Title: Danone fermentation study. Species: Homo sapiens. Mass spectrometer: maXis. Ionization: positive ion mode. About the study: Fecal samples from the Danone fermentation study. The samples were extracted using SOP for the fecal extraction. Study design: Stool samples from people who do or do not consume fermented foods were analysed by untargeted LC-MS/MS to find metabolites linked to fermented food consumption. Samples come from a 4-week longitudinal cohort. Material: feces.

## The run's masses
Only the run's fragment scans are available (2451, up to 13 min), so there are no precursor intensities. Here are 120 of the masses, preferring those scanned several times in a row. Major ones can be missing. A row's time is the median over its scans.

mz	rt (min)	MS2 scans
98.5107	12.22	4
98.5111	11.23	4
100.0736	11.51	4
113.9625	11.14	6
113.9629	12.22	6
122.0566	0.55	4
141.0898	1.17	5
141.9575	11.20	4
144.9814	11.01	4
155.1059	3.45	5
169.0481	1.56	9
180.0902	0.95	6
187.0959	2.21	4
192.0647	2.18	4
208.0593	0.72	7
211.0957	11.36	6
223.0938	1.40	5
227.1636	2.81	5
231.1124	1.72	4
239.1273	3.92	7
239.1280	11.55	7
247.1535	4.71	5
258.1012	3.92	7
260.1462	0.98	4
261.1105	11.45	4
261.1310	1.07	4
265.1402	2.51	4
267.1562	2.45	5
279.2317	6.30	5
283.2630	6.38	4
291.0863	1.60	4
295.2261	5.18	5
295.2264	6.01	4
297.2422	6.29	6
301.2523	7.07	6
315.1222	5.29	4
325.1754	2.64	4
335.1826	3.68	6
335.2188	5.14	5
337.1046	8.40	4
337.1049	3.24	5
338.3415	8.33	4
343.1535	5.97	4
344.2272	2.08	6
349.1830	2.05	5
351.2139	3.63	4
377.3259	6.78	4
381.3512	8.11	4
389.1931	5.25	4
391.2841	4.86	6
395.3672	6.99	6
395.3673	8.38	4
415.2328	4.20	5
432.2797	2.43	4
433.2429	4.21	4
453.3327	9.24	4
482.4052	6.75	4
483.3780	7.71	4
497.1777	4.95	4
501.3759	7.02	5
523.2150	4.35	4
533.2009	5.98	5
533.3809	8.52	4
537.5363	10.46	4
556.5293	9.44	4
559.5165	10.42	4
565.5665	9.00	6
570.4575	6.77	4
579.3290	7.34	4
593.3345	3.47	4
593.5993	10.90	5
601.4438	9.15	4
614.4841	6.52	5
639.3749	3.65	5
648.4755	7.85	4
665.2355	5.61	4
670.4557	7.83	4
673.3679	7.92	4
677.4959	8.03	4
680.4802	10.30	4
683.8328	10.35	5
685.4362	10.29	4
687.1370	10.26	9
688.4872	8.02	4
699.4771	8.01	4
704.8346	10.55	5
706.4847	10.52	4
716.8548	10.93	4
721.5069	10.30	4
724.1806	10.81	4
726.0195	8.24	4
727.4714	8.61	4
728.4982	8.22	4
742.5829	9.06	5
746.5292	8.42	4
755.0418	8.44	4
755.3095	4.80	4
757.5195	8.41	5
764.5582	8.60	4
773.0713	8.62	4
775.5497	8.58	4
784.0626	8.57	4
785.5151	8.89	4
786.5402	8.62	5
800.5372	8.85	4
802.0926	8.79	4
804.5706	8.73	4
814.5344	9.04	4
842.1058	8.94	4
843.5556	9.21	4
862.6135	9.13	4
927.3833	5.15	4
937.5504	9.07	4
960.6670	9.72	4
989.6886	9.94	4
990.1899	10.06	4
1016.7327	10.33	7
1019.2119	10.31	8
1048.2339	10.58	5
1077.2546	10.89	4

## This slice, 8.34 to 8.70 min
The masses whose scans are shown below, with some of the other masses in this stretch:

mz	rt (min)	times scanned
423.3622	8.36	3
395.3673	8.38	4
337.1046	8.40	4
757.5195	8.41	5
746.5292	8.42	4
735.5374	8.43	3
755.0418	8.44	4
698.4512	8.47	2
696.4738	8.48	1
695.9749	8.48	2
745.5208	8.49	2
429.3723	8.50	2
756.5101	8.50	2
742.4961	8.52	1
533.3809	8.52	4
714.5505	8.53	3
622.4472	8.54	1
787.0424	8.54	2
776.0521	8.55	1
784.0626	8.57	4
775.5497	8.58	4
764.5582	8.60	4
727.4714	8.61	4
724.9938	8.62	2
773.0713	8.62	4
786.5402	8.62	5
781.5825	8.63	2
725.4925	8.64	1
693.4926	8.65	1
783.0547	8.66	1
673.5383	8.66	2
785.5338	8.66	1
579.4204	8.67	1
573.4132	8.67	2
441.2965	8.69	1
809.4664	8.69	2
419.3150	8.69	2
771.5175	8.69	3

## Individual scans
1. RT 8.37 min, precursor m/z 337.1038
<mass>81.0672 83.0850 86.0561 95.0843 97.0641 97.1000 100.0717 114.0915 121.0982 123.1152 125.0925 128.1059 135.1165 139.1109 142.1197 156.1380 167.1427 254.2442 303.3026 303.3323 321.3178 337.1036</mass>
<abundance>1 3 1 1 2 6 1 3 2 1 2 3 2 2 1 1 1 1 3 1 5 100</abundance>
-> Best ion formula, uncertain: C18H18NaO5+. A better scan would help confirm this.

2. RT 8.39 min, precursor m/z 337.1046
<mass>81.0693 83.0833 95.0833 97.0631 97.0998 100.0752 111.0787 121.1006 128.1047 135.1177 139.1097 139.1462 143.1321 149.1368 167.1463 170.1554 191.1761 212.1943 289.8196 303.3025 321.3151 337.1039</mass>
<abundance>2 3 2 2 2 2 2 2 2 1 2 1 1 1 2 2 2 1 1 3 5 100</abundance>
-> Best ion formula, uncertain: C18H18NaO5+.

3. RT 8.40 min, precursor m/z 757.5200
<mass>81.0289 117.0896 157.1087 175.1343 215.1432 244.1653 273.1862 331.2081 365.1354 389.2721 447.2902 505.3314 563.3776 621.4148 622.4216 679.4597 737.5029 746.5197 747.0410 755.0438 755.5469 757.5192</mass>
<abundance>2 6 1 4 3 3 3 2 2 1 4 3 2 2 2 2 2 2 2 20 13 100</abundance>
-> Best ion formula, uncertain: C41H75NO9P+. The selected precursor is its M+1 isotope peak.

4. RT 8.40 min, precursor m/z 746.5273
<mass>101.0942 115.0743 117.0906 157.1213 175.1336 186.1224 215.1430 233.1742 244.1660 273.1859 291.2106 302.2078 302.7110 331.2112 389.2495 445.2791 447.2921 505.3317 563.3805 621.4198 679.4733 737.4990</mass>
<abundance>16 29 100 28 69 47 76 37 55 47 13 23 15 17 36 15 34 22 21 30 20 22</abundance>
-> Fragments with one fitting formula: 157.1213 C9H17O2+, 117.0906 C6H13O2+.

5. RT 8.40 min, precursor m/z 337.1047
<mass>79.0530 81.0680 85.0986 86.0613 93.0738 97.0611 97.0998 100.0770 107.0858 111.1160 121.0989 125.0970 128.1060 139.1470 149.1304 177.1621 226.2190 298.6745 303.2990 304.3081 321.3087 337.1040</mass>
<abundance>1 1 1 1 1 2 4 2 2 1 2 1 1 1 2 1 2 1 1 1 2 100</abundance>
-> Best ion formula, uncertain: C18H18NaO5+. A better scan would help confirm this.

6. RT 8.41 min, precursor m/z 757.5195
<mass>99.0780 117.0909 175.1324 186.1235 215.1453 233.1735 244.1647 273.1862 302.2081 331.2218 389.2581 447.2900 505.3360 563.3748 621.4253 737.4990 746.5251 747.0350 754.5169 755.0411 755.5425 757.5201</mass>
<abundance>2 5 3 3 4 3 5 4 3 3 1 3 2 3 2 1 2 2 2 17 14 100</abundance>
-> Best ion formula, uncertain: C41H75NO9P+. The selected precursor is its M+1 isotope peak.

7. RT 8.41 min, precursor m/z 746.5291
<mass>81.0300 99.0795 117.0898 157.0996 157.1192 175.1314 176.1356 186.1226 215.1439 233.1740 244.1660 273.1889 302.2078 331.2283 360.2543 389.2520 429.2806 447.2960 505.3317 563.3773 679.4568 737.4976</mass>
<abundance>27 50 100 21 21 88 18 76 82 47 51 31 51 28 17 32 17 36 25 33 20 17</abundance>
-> Fragments with one fitting formula: 157.0996 C12H13+.

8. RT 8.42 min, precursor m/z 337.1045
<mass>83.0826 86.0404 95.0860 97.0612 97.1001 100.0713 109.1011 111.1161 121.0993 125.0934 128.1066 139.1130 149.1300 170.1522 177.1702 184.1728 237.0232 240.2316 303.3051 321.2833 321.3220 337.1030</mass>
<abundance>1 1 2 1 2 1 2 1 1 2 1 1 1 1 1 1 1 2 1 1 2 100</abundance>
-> Best ion formula, uncertain: C18H18NaO5+.

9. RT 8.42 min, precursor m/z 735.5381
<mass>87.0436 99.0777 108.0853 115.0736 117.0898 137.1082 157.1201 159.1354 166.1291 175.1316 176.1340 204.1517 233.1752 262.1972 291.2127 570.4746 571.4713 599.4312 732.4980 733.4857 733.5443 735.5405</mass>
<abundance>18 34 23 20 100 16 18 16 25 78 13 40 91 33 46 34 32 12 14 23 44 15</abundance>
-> Fragments with one fitting formula: 87.0436 C4H7O2+.

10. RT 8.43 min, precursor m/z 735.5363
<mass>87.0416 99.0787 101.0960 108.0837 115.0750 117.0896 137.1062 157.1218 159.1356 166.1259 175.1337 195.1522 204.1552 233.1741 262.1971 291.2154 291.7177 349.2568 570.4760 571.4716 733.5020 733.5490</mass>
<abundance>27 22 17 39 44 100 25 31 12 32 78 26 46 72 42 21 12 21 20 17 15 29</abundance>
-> Fragments with one fitting formula: 157.1218 C9H17O2+, 137.1062 C8H13N2+, 115.0750 C6H11O2+, 101.0960 C6H13O+.

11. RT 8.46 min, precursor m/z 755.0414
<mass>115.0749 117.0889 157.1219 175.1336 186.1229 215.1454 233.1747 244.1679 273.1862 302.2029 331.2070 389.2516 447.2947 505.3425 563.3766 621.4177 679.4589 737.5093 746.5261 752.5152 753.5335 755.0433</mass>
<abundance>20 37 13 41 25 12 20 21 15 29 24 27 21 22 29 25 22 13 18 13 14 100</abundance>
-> Fragments with one fitting formula: 157.1219 C9H17O2+, 115.0749 C6H11O2+.

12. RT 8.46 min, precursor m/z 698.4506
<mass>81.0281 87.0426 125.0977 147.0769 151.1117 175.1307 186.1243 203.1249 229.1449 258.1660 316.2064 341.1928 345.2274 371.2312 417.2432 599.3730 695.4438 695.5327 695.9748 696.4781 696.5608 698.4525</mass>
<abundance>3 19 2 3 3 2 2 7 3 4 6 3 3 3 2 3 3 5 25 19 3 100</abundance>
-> Fragments with one fitting formula: 87.0426 C4H7O2+.

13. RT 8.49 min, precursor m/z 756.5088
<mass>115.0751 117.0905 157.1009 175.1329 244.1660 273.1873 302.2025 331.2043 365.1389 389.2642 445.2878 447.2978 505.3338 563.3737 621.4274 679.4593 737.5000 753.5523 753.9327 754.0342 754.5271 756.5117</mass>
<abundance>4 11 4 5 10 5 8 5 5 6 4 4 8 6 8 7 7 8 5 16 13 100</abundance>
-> Fragments with one fitting formula: 117.0905 C6H13O2+, 115.0751 C6H11O2+.

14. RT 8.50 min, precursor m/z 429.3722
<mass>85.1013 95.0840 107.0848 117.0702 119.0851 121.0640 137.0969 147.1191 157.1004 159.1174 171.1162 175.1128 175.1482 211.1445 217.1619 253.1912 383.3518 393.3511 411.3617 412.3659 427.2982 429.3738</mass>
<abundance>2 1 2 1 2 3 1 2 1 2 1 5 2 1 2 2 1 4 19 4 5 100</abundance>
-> Fragments with one fitting formula: 171.1162 C13H15+, 157.1004 C12H13+, 121.0640 C8H9O+, 119.0851 C9H11+, 107.0848 C8H11+, 85.1013 C6H13+.

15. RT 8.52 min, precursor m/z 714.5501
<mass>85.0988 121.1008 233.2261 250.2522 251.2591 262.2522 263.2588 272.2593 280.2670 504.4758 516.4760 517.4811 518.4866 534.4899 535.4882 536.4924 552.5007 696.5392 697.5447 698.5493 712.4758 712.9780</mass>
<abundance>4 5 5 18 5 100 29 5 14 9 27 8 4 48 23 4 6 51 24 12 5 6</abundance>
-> Tentatively the lipid HexCer 34:2;O3 (C40H75NO9, [M+H]+).
Fragment ions:
696.5392 C40H74NO8+ loss of H2O
518.4866 C34H64NO2+ loss of C6H12O7
516.4760 C34H62NO2+ loss of C6H14O7
504.4758 C33H62NO2+
262.2522 C18H32N+
250.2522 C17H32N+
121.1008 C9H13+

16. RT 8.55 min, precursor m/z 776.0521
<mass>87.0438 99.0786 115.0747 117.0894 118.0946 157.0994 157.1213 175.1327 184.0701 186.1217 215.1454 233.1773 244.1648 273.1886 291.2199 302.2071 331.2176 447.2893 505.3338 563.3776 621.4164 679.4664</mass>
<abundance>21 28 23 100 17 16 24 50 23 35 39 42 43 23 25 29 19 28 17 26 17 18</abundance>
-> Fragments with one fitting formula: 157.1213 C9H17O2+, 157.0994 C12H13+, 115.0747 C6H11O2+, 87.0438 C4H7O2+.

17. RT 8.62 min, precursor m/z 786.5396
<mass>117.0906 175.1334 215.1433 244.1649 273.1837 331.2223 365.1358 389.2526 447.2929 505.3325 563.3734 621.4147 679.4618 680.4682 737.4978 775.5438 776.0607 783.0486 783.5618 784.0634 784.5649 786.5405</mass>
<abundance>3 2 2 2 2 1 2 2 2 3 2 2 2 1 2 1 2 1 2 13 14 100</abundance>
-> Fragments with one fitting formula: 117.0906 C6H13O2+.

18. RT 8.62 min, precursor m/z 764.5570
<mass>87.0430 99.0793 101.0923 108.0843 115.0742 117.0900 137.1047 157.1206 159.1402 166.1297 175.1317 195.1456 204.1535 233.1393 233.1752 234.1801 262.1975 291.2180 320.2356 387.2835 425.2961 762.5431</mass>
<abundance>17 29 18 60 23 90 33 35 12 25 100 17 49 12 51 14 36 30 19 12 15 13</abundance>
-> Tentatively the lipid PC 36:4 (C44H80NO8P, [M+H-H2O]+). A better scan would help confirm this.
Fragment ions:
320.2356 C23H30N+
291.2180 C18H29NO2+•
233.1752 C15H23NO+•
233.1393 C14H19NO2+•
175.1317 C9H19O3+
157.1206 C9H17O2+
117.0900 C6H13O2+
115.0742 C6H11O2+
99.0793 C6H11O+
87.0430 C4H7O2+

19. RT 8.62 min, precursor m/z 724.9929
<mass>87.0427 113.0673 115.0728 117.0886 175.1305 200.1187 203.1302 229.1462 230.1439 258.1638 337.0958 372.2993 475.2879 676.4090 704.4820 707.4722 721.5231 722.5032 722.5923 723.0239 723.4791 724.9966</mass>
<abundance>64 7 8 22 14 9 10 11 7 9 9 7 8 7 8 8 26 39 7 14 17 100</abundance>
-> Fragments with one fitting formula: 87.0427 C4H7O2+.

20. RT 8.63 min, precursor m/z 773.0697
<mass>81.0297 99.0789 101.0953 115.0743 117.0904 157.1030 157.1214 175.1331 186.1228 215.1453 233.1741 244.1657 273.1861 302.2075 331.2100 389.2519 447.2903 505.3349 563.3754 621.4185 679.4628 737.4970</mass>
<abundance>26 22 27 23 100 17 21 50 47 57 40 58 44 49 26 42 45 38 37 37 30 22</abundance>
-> Fragments with one fitting formula: 157.1214 C9H17O2+, 117.0904 C6H13O2+, 101.0953 C6H13O+.

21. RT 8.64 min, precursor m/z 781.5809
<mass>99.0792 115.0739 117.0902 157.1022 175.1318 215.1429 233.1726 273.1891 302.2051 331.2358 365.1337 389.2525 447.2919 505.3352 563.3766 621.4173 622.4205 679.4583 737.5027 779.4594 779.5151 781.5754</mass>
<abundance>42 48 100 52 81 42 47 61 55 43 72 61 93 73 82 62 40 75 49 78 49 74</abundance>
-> Fragments with one fitting formula: 117.0902 C6H13O2+.

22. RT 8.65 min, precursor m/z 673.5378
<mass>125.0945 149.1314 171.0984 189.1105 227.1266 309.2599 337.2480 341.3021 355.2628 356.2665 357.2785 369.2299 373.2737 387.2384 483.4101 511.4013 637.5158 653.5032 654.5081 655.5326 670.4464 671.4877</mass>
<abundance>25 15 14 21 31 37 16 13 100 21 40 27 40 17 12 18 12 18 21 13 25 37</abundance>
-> Composition C42H73O6+; not identified further. A better scan would help confirm this.

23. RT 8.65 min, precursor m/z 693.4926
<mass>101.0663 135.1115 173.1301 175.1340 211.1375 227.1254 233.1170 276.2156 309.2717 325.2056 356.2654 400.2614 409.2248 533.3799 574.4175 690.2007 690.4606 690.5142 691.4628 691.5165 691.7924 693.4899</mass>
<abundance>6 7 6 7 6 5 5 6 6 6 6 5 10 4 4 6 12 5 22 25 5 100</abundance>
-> Fragments with one fitting formula: 135.1115 C5H15N2O2+.

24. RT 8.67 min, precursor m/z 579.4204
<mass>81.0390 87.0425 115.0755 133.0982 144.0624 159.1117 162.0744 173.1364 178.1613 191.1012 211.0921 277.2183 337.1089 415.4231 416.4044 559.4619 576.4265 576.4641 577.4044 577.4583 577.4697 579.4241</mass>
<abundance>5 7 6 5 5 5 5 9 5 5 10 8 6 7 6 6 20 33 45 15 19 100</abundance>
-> Fragments with one fitting formula: 159.1117 C7H15N2O2+.

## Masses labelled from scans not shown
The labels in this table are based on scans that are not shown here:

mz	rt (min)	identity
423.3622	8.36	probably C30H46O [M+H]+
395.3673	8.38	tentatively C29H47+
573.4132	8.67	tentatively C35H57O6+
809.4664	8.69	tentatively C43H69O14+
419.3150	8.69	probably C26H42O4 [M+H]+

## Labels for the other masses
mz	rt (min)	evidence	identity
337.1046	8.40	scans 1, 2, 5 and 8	tentatively C18H18NaO5+
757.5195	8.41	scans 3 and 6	perhaps an isotope peak of C41H75NO9P+
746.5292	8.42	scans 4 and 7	unknown
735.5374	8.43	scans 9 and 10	unknown
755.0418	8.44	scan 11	unknown
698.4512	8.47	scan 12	unknown
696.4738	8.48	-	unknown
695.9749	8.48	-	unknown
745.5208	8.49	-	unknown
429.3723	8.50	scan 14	unknown
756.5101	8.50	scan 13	unknown
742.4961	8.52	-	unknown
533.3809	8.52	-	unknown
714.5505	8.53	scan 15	tentatively HexCer 34:2;O3, C40H75NO9 [M+H]+
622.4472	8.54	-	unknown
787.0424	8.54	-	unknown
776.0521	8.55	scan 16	unknown
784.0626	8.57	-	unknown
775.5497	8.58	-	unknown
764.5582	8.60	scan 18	tentatively PC 36:4, C44H80NO8P [M+H-H2O]+
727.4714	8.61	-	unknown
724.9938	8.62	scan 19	unknown
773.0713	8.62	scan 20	unknown
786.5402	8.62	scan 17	unknown
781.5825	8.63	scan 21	unknown
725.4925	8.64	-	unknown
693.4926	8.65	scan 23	unknown
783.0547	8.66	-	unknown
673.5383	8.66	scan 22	probably C42H73O6+
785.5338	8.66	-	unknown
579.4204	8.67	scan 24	unknown
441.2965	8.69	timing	probably [M+Na]+ of the molecule that gives 419.3150 (C26H42O4)
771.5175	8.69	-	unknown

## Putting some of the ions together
- At 8.69 min, 2 masses probably come from one molecule, C26H42O4: 419.3150 [M+H]+ and 441.2965 [M+Na]+.